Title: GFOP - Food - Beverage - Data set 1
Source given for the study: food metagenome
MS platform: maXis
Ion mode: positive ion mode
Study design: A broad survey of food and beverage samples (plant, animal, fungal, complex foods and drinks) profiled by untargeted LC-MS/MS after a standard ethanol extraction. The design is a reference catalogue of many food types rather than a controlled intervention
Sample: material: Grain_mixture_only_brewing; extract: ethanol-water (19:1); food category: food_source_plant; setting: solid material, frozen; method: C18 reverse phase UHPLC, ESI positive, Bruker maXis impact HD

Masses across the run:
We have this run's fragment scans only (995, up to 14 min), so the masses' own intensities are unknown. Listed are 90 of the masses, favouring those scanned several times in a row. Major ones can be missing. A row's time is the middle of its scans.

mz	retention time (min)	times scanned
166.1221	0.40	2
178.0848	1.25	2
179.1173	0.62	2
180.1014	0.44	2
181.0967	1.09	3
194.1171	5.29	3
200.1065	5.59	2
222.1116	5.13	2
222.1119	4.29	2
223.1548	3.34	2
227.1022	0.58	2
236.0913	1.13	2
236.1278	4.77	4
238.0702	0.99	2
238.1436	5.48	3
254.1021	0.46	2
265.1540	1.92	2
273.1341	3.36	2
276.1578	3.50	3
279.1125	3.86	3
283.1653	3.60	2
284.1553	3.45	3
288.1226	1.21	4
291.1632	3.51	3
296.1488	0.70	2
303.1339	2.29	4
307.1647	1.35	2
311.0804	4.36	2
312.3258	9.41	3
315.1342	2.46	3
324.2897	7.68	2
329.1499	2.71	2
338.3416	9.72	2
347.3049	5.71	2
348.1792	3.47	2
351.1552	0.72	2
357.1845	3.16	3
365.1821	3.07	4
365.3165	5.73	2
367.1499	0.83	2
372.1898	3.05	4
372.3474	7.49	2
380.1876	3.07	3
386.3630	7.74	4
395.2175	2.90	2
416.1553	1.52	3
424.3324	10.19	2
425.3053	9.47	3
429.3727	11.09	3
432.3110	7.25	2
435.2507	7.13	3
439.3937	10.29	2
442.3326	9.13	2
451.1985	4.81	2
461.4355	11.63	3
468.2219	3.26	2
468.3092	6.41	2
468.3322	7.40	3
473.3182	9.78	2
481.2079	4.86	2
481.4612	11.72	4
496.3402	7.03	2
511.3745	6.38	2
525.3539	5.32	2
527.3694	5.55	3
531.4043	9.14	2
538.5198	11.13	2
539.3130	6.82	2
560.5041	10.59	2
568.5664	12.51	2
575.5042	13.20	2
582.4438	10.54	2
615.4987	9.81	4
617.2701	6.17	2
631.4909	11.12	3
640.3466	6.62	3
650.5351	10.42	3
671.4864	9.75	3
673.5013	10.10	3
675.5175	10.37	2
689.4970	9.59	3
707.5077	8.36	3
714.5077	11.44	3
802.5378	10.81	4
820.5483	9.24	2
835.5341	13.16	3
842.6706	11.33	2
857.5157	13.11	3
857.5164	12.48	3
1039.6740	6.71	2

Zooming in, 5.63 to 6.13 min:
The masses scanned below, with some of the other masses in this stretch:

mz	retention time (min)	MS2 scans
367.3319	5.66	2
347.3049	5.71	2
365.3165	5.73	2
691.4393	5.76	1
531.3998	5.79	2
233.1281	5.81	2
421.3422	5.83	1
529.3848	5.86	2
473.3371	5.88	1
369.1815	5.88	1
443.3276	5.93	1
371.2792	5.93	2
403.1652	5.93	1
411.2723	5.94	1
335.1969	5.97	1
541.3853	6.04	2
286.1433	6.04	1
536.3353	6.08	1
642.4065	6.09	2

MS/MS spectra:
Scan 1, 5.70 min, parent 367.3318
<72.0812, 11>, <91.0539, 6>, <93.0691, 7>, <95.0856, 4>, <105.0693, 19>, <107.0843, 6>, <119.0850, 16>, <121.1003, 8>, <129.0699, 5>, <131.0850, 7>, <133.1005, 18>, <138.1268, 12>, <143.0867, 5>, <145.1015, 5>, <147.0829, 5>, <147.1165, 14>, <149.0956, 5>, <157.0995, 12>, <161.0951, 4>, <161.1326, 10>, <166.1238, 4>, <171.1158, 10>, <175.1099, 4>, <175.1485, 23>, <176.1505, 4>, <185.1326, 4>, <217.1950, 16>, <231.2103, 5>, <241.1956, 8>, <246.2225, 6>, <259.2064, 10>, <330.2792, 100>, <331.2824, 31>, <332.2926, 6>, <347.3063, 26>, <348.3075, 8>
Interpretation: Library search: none. No confident formula. Small ions: 161.1326 C12H17+, 147.1165 C11H15+, 138.1268 C9H16N+, 133.1005 C10H13+, 131.0850 C10H11+, 129.0699 C10H9+, 121.1003 C9H13+, 119.0850 C9H11+, 107.0843 C8H11+, 105.0693 C8H9+, 93.0691 C7H9+, 91.0539 C7H7+, 72.0812 C4H10N+.

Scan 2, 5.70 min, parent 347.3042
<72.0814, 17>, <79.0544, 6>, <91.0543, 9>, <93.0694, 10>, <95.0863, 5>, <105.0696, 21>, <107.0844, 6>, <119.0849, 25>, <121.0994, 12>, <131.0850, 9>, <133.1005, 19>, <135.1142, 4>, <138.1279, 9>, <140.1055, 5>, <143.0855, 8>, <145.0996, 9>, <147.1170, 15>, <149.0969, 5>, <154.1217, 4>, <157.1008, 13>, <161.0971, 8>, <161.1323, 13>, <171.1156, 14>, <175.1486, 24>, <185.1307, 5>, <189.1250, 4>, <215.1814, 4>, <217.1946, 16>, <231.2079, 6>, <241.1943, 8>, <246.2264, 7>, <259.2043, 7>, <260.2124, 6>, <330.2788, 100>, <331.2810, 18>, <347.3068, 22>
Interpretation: Composition C22H39N2O+; not identified further.
Peak formulas, by exact mass: m/z 72.0814 C4H10N+; m/z 79.0544 C6H7+; m/z 91.0543 C7H7+; m/z 93.0694 C7H9+; m/z 105.0696 C8H9+; m/z 107.0844 C8H11+; m/z 119.0849 C9H11+; m/z 131.0850 C10H11+; m/z 133.1005 C10H13+; m/z 138.1279 C9H16N+; m/z 143.0855 C11H11+; m/z 147.1170 C11H15+; m/z 154.1217 C9H16NO+ loss of C13H23N; m/z 157.1008 C12H13+; m/z 161.1323 C12H17+ loss of C10H22N2O; m/z 171.1156 C13H15+; m/z 175.1486 C13H19+ loss of C9H20N2O; m/z 217.1946 C16H25+ loss of C6H14N2O; m/z 259.2043 C18H27O+ loss of C4H12N2; m/z 330.2788 C22H36NO+ loss of NH3; m/z 347.3068 C22H39N2O+ (precursor)

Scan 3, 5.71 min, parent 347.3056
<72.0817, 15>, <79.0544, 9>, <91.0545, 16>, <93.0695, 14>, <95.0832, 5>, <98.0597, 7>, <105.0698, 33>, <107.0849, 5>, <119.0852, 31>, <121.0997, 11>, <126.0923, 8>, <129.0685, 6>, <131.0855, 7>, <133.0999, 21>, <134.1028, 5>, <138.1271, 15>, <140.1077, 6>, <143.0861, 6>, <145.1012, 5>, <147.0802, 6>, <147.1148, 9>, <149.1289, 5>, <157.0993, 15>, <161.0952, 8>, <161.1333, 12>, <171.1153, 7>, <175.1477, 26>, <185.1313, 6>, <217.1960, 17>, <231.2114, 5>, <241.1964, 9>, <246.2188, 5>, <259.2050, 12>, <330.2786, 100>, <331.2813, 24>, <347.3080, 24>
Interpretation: Composition C22H39N2O+; not identified further.
Peak formulas, by exact mass: m/z 79.0544 C6H7+; m/z 91.0545 C7H7+; m/z 93.0695 C7H9+; m/z 98.0597 C5H8NO+; m/z 105.0698 C8H9+; m/z 107.0849 C8H11+; m/z 119.0852 C9H11+; m/z 129.0685 C10H9+; m/z 131.0855 C10H11+; m/z 133.0999 C10H13+; m/z 138.1271 C9H16N+; m/z 145.1012 C11H13+; m/z 147.0802 C10H11O+; m/z 161.0952 C11H13O+ loss of C11H26N2; m/z 175.1477 C13H19+ loss of C9H20N2O; m/z 185.1313 C14H17+; m/z 259.2050 C18H27O+ loss of C4H12N2; m/z 330.2786 C22H36NO+ loss of NH3; m/z 347.3080 C22H39N2O+ (precursor)

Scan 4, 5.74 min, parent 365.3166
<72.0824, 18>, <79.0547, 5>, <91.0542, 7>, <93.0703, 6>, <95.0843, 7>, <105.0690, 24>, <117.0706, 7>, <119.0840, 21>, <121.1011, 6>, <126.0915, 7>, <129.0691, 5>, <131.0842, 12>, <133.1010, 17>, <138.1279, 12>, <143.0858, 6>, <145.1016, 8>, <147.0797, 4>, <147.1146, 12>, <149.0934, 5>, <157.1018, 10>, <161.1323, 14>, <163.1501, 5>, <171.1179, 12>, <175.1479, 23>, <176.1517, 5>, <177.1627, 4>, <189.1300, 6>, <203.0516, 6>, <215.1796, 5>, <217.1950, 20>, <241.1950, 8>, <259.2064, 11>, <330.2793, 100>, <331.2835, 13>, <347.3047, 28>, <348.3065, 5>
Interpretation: Tentatively the lipid FA 18:3;O amide of putrescine (C22H40N2O2, [M+H]+).
Peak formulas, by exact mass: m/z 79.0547 C6H7+; m/z 91.0542 C7H7+; m/z 93.0703 C7H9+; m/z 95.0843 C7H11+; m/z 105.0690 C8H9+; m/z 121.1011 C9H13+; m/z 126.0915 C7H12NO+; m/z 129.0691 C10H9+; m/z 131.0842 C10H11+; m/z 133.1010 C10H13+; m/z 138.1279 C9H16N+; m/z 143.0858 C11H11+; m/z 145.1016 C11H13+; m/z 147.0797 C10H11O+; m/z 161.1323 C12H17+; m/z 175.1479 C13H19+ loss of C9H22N2O2; m/z 177.1627 C13H21+ loss of C9H20N2O2; m/z 217.1950 C16H25+ loss of C6H16N2O2; m/z 330.2793 C22H36NO+ loss of H2O + NH3; m/z 347.3047 C22H39N2O+ loss of H2O

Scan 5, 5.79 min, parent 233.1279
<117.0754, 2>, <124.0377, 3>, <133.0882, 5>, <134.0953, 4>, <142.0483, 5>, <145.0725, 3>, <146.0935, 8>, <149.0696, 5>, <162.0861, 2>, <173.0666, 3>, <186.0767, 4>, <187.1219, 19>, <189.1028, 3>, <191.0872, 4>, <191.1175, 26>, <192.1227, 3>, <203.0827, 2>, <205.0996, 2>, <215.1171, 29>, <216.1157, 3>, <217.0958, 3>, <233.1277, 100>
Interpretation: Likely formula C13H16N2O2 ([M+H]+, ion C13H17N2O2+).
Candidates for C13H16N2O2 [M+H]+, with the chance of each: Aminoglutethimide, CCC1(c2ccc(N)cc2)CCC(=O)NC1=O (0.10); not listed (0.90)
Peak formulas, by exact mass: m/z 134.0953 C9H12N+ loss of C4H5NO2; m/z 149.0696 C8H9N2O+ loss of C5H8O; m/z 187.1219 C12H15N2+ loss of CH2O2; m/z 189.1028 C11H13N2O+ loss of C2H4O; m/z 191.1175 C11H15N2O+ loss of C2H2O; m/z 215.1171 C13H15N2O+ loss of H2O; m/z 217.0958 C12H13N2O2+ loss of CH4; m/z 233.1277 C13H17N2O2+ (precursor)

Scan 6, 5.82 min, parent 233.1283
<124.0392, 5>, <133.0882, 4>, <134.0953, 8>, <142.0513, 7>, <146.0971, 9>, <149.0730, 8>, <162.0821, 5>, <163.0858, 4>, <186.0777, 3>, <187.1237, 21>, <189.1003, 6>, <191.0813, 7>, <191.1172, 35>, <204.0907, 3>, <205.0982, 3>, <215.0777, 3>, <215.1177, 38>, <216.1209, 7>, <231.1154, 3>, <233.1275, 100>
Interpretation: Likely formula C13H16N2O2 ([M+H]+, ion C13H17N2O2+).
Candidates for C13H16N2O2 [M+H]+, with the chance of each: Aminoglutethimide, CCC1(c2ccc(N)cc2)CCC(=O)NC1=O (0.10); not listed (0.90)
Peak formulas, by exact mass: m/z 124.0392 C6H6NO2+ loss of C7H11N; m/z 134.0953 C9H12N+ loss of C4H5NO2; m/z 142.0513 C9H6N2+•; m/z 163.0858 C9H11N2O+ loss of C4H6O; m/z 191.0813 C10H11N2O2+ loss of C3H6; m/z 191.1172 C11H15N2O+ loss of C2H2O; m/z 215.1177 C13H15N2O+ loss of H2O; m/z 233.1275 C13H17N2O2+ (precursor)

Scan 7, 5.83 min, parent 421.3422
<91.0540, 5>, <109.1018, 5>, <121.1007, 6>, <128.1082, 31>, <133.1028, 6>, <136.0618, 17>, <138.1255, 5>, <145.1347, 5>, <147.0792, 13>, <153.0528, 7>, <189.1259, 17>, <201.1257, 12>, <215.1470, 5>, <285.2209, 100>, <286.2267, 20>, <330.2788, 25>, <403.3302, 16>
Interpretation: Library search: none. No confident formula. Losses from the precursor: H2O to 403.3302, C3H9NO2 to 330.2788. Small ions: 121.1007 C9H13+.

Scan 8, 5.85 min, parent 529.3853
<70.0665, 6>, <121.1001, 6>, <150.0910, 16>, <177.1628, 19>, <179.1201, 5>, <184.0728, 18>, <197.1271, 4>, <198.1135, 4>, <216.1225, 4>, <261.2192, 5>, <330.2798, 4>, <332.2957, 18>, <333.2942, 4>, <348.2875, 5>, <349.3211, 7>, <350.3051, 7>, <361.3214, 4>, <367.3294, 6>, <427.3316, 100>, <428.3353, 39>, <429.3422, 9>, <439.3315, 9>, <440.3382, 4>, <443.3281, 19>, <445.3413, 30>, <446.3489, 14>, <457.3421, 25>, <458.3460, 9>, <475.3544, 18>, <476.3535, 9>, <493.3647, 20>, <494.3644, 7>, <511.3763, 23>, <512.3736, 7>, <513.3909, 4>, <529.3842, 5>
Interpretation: Tentative composition C28H53N2O7+.
Peak formulas, by exact mass: m/z 121.1001 C9H13+; m/z 150.0910 C9H12NO+; m/z 177.1628 C13H21+; m/z 197.1271 C10H17N2O2+; m/z 261.2192 C18H29O+; m/z 332.2957 C22H38NO+ loss of C6H15NO6; m/z 348.2875 C22H38NO2+ loss of C6H15NO5; m/z 349.3211 C22H41N2O+ loss of C6H12O6; m/z 350.3051 C22H40NO2+ loss of C6H13NO5; m/z 367.3294 C22H43N2O2+ loss of C6H10O5; m/z 427.3316 C27H43N2O2+; m/z 439.3315 C28H43N2O2+; m/z 443.3281 C27H43N2O3+; m/z 445.3413 C27H45N2O3+; m/z 457.3421 C28H45N2O3+; m/z 475.3544 C28H47N2O4+ loss of 3 H2O; m/z 493.3647 C28H49N2O5+ loss of 2 H2O; m/z 529.3842 C28H53N2O7+ (precursor)

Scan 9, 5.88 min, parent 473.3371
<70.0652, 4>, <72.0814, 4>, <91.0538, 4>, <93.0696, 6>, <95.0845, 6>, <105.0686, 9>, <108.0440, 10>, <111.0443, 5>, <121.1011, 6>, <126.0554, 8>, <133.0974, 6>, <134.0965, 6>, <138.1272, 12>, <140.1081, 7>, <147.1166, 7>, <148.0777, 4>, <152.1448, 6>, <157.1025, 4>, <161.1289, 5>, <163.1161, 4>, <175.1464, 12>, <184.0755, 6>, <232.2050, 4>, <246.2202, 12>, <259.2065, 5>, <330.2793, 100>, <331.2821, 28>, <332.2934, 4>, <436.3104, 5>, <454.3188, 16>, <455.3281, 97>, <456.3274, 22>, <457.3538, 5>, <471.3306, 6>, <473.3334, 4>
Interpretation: Tentative composition C28H45N2O4+.
Candidates for C28H44N2O4 [M+H]+, with the chance of each: CCOc1cnn(CC(=O)C2CCC3C4CCC5CC(C)(O)CCC5(COC)C4CCC23C)c1 (0.14); not listed (0.86)
Peak formulas, by exact mass: m/z 72.0814 C4H10N+; m/z 91.0538 C7H7+; m/z 93.0696 C7H9+; m/z 95.0845 C7H11+; m/z 108.0440 C6H6NO+; m/z 111.0443 C6H7O2+; m/z 121.1011 C9H13+; m/z 126.0554 C6H8NO2+; m/z 133.0974 C5H13N2O2+; m/z 134.0965 C9H12N+; m/z 138.1272 C9H16N+; m/z 147.1166 C11H15+; m/z 161.1289 C7H17N2O2+; m/z 184.0755 C12H10NO+; m/z 232.2050 C16H26N+; m/z 246.2202 C17H28N+; m/z 330.2793 C22H36NO+ loss of C6H9NO3; m/z 454.3188 C28H42N2O3+•; m/z 455.3281 C28H43N2O3+ loss of H2O

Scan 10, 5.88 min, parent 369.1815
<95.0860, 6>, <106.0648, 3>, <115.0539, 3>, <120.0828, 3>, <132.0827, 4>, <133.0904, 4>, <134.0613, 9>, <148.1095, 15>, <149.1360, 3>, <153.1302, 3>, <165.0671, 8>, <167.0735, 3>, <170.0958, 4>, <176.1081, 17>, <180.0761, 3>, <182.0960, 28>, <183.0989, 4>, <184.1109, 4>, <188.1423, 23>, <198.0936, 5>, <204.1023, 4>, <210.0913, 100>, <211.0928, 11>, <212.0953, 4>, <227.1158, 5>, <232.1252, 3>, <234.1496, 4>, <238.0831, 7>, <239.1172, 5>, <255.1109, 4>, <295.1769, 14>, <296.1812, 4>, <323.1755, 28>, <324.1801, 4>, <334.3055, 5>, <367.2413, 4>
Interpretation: Likely formula C21H24N2O4 ([M+H]+, ion C21H25N2O4+). Likely class: Carboxylic acids and derivatives.
Peak formulas, by exact mass: m/z 95.0860 C7H11+; m/z 182.0960 C13H12N+ loss of C8H13NO4; m/z 188.1423 C13H18N+ loss of C8H7NO4; m/z 204.1023 C12H14NO2+ loss of C9H11NO2; m/z 210.0913 C14H12NO+ loss of C7H13NO3; m/z 239.1172 C15H15N2O+ loss of C6H10O3; m/z 323.1755 C20H23N2O2+ loss of CH2O2

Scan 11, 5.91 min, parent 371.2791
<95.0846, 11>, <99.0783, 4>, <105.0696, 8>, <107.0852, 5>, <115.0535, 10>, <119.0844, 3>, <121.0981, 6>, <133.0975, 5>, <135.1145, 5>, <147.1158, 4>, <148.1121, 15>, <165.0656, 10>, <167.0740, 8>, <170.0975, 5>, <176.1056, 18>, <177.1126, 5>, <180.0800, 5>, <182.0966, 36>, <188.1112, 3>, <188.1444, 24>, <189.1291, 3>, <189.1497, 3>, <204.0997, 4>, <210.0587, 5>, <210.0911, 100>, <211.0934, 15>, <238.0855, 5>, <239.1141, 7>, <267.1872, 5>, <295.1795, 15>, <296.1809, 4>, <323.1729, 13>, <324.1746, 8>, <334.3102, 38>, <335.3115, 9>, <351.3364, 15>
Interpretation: Tentative composition C21H39O5+. This spectrum alone may not be enough to confirm it. Much of the strong signal is not assigned to this ion.

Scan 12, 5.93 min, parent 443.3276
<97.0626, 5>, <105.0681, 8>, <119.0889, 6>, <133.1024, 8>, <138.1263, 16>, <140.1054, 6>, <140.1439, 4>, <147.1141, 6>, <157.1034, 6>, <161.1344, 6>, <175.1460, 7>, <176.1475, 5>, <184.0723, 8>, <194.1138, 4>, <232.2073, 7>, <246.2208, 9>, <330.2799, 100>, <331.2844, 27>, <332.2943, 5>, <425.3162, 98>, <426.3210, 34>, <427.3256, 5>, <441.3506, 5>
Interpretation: Tentative composition C27H43N2O3+.
Peak formulas, by exact mass: m/z 138.1263 C9H16N+; m/z 140.1439 C9H18N+; m/z 246.2208 C17H28N+ loss of C10H15NO3; m/z 330.2799 C22H36NO+ loss of C5H7NO2; m/z 332.2943 C22H38NO+ loss of C5H5NO2; m/z 425.3162 C27H41N2O2+ loss of H2O

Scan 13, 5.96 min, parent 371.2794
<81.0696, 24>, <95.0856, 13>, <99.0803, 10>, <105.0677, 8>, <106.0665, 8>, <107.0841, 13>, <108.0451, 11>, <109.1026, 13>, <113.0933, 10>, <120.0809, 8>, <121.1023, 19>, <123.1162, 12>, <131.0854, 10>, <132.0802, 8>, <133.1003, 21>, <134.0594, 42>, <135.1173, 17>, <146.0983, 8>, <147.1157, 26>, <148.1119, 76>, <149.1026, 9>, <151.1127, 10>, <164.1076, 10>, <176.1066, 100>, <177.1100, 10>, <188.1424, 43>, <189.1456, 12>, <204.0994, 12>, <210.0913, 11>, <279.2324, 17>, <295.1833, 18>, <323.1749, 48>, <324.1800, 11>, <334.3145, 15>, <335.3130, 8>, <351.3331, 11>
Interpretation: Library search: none. No confident formula. Small ions: 148.1119 C10H14N+, 147.1157 C11H15+, 135.1173 C10H15+, 133.1003 C10H13+, 132.0802 C9H10N+, 131.0854 C10H11+, 123.1162 C9H15+, 120.0809 C8H10N+, 99.0803 C6H11O+, 95.0856 C7H11+, 81.0696 C6H9+.

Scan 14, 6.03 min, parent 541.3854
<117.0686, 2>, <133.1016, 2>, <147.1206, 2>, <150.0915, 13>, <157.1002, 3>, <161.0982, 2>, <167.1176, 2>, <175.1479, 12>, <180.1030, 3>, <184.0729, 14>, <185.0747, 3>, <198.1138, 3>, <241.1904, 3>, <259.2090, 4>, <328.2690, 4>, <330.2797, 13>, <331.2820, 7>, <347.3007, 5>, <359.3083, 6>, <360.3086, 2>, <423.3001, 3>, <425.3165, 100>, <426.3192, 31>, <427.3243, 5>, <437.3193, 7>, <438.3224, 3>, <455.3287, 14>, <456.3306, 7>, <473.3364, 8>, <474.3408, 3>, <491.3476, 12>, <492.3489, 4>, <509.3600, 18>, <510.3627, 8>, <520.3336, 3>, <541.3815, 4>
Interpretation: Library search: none. No confident formula. Losses from the precursor: CH4O to 509.3600. Small ions: 150.0915 C9H12NO+.

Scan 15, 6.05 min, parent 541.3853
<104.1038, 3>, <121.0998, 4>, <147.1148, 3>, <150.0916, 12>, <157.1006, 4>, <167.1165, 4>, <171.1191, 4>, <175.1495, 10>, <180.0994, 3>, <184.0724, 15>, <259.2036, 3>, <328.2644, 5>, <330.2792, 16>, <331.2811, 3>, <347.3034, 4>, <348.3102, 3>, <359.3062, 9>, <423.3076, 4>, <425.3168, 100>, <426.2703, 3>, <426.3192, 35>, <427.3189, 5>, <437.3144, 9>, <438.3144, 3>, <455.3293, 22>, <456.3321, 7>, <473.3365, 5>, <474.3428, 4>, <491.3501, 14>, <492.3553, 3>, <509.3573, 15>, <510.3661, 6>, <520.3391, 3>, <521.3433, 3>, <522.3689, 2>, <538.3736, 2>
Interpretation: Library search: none. No confident formula. Losses from the precursor: CH4O to 509.3573. Small ions: 150.0916 C9H12NO+.

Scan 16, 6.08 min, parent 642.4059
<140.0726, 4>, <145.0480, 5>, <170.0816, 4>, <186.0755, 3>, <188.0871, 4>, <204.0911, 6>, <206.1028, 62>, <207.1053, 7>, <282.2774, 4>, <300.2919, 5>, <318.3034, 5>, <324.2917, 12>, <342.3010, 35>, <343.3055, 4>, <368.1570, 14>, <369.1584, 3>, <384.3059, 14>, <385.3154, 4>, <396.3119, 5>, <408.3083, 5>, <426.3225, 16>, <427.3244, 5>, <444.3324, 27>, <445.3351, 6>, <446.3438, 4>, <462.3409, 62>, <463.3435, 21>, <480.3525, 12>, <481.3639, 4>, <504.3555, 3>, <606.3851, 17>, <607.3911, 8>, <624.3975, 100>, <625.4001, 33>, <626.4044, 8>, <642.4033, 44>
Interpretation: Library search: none. No confident formula. Losses from the precursor: 2 H2O to 606.3851, C6H10O5 to 480.3525, C6H12O6 to 462.3409.

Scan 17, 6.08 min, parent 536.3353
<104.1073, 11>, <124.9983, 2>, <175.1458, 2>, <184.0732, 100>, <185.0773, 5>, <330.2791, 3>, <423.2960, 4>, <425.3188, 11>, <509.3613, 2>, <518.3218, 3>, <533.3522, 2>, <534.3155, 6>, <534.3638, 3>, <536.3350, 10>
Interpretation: Tentatively the lipid LPC 18:2;O (C26H50NO8P, [M+H]+).
Peak formulas, by exact mass: m/z 104.1073 C5H14NO+; m/z 184.0732 C5H15NO4P+; m/z 425.3188 C25H46O3P+ loss of CH5NO5; m/z 536.3350 C26H51NO8P+ (precursor)

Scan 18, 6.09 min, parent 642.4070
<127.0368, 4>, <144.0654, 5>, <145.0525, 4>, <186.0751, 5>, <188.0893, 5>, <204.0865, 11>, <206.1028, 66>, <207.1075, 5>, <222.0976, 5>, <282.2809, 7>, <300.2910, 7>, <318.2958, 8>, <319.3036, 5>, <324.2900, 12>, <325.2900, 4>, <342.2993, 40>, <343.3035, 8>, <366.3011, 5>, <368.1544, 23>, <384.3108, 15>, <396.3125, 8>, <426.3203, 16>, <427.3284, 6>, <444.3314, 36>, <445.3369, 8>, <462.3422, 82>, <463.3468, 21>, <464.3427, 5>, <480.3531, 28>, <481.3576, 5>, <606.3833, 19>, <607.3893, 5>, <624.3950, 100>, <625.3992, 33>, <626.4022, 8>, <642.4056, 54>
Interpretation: Likely formula C30H59NO13 ([M+H]+, ion C30H60NO13+).
Candidates for C30H59NO13 [M+H]+, with the chance of each: CCCCCCCCCCCCCCC(O)C(O)C(N)C(O)C1OC(CO)C(OC2OC(CO)C(O)C(O)C2O)C(O)C1O (0.14); CCCCCCCCCCCCCCCC(O)C(N)C(O)C1(CO)OC(OC2C(CO)OC(O)C(O)C2O)C(O)C(O)C1O (0.08); CCCCCCCCCCCCCCC(O)C(O)C(CO)NCC1(O)OCC(O)C(OC2OC(CO)C(O)C(O)C2O)C1O (0.06); not listed (0.72)
Peak formulas, by exact mass: m/z 144.0654 C6H10NO3+; m/z 186.0751 C8H12NO4+; m/z 204.0865 C8H14NO5+; m/z 206.1028 C8H16NO5+; m/z 222.0976 C8H16NO6+; m/z 324.2900 C20H38NO2+; m/z 342.2993 C20H40NO3+; m/z 368.1544 C14H26NO10+; m/z 384.3108 C22H42NO4+; m/z 444.3314 C24H46NO6+ loss of C6H14O7; m/z 462.3422 C24H48NO7+ loss of C6H12O6; m/z 480.3531 C24H50NO8+ loss of C6H10O5; m/z 606.3833 C30H56NO11+ loss of 2 H2O; m/z 624.3950 C30H58NO12+ loss of H2O; m/z 642.4056 C30H60NO13+ (precursor)

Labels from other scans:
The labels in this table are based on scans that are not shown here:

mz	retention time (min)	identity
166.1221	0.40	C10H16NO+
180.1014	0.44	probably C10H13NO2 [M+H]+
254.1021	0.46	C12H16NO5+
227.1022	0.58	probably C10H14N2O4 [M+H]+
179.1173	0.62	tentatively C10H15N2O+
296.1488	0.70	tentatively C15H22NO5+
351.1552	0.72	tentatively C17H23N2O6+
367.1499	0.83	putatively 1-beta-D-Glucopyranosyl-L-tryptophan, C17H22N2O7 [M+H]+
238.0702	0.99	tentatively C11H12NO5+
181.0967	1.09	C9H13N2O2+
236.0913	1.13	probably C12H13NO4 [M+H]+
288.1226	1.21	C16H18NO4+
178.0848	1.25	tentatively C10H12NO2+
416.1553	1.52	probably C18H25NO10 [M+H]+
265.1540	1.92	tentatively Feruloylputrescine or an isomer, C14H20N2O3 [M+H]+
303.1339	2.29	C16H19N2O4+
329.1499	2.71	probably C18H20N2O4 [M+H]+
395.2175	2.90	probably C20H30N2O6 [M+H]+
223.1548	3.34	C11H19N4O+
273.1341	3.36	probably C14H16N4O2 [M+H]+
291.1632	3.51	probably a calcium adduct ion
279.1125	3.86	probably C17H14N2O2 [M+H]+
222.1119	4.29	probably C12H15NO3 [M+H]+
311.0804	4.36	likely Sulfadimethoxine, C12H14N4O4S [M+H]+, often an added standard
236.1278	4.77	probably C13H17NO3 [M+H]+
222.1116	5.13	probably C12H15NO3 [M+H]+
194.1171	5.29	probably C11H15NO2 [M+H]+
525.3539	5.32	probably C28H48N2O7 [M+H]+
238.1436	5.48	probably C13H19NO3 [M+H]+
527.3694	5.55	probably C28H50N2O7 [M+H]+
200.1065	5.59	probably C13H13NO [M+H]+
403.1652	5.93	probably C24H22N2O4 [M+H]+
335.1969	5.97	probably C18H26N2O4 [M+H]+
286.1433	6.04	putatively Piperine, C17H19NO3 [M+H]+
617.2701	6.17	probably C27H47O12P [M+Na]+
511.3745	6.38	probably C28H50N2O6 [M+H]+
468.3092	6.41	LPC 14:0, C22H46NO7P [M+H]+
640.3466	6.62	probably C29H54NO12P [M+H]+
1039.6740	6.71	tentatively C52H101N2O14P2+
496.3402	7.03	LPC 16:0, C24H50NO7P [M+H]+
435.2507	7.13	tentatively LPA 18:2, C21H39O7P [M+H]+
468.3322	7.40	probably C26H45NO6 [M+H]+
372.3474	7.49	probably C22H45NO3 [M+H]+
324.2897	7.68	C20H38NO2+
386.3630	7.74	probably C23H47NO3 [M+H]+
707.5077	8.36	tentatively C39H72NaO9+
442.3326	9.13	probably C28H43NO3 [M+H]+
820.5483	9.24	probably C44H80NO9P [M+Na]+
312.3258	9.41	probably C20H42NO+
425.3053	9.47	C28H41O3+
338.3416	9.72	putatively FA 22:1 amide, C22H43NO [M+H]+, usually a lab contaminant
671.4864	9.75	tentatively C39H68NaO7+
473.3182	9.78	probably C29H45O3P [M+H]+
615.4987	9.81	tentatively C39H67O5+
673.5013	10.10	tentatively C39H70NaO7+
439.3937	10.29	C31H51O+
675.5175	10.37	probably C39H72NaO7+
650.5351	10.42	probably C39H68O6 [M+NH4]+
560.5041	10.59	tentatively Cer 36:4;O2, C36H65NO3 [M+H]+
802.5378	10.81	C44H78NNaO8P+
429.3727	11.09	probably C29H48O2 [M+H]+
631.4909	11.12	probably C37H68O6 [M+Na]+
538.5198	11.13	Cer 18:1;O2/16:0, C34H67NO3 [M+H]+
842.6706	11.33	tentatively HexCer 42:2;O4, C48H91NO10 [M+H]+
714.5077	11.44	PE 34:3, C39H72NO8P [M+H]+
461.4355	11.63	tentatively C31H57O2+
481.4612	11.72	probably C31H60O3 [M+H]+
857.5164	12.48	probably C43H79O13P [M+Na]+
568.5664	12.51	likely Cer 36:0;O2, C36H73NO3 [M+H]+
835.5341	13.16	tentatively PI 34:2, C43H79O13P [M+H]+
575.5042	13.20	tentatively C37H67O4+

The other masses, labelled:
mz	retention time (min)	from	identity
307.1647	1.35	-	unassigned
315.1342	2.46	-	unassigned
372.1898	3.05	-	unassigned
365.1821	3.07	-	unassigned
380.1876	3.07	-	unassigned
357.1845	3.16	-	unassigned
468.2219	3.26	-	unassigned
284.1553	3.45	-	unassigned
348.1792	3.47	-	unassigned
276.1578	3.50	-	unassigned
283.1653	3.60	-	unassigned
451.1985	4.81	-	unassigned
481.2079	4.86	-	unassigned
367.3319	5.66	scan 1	unassigned
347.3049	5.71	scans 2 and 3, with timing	probably [M+H-H2O]+ of the molecule that gives 365.3165 (tentatively FA 18:3;O amide of putrescine)
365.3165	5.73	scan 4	tentatively FA 18:3;O amide of putrescine, C22H40N2O2 [M+H]+
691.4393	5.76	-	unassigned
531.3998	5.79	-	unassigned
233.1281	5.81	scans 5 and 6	probably C13H16N2O2 [M+H]+
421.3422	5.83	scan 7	unassigned
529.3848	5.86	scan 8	tentatively C28H53N2O7+
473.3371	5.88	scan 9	tentatively C28H45N2O4+
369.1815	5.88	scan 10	probably C21H24N2O4 [M+H]+
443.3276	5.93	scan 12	tentatively C27H43N2O3+
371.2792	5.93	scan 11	tentatively C21H39O5+ (the spectrum may be mixed)
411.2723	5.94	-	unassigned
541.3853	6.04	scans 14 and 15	unassigned
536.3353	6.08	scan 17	tentatively LPC 18:2;O, C26H50NO8P [M+H]+
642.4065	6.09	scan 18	probably C30H59NO13 [M+H]+
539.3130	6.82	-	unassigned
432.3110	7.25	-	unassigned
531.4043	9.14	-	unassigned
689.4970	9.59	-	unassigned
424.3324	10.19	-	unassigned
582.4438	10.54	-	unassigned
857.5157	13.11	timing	probably [M+Na]+ of the molecule that gives 835.5341 (tentatively PI 34:2)

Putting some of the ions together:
- At 5.73 min, 2 masses probably come from one molecule, tentatively FA 18:3;O amide of putrescine (C22H40N2O2): 365.3165 [M+H]+ and 347.3049 [M+H-H2O]+.
- At 13.16 min, 2 masses probably come from one molecule, tentatively PI 34:2 (C43H79O13P): 835.5341 [M+H]+ and 857.5157 [M+Na]+.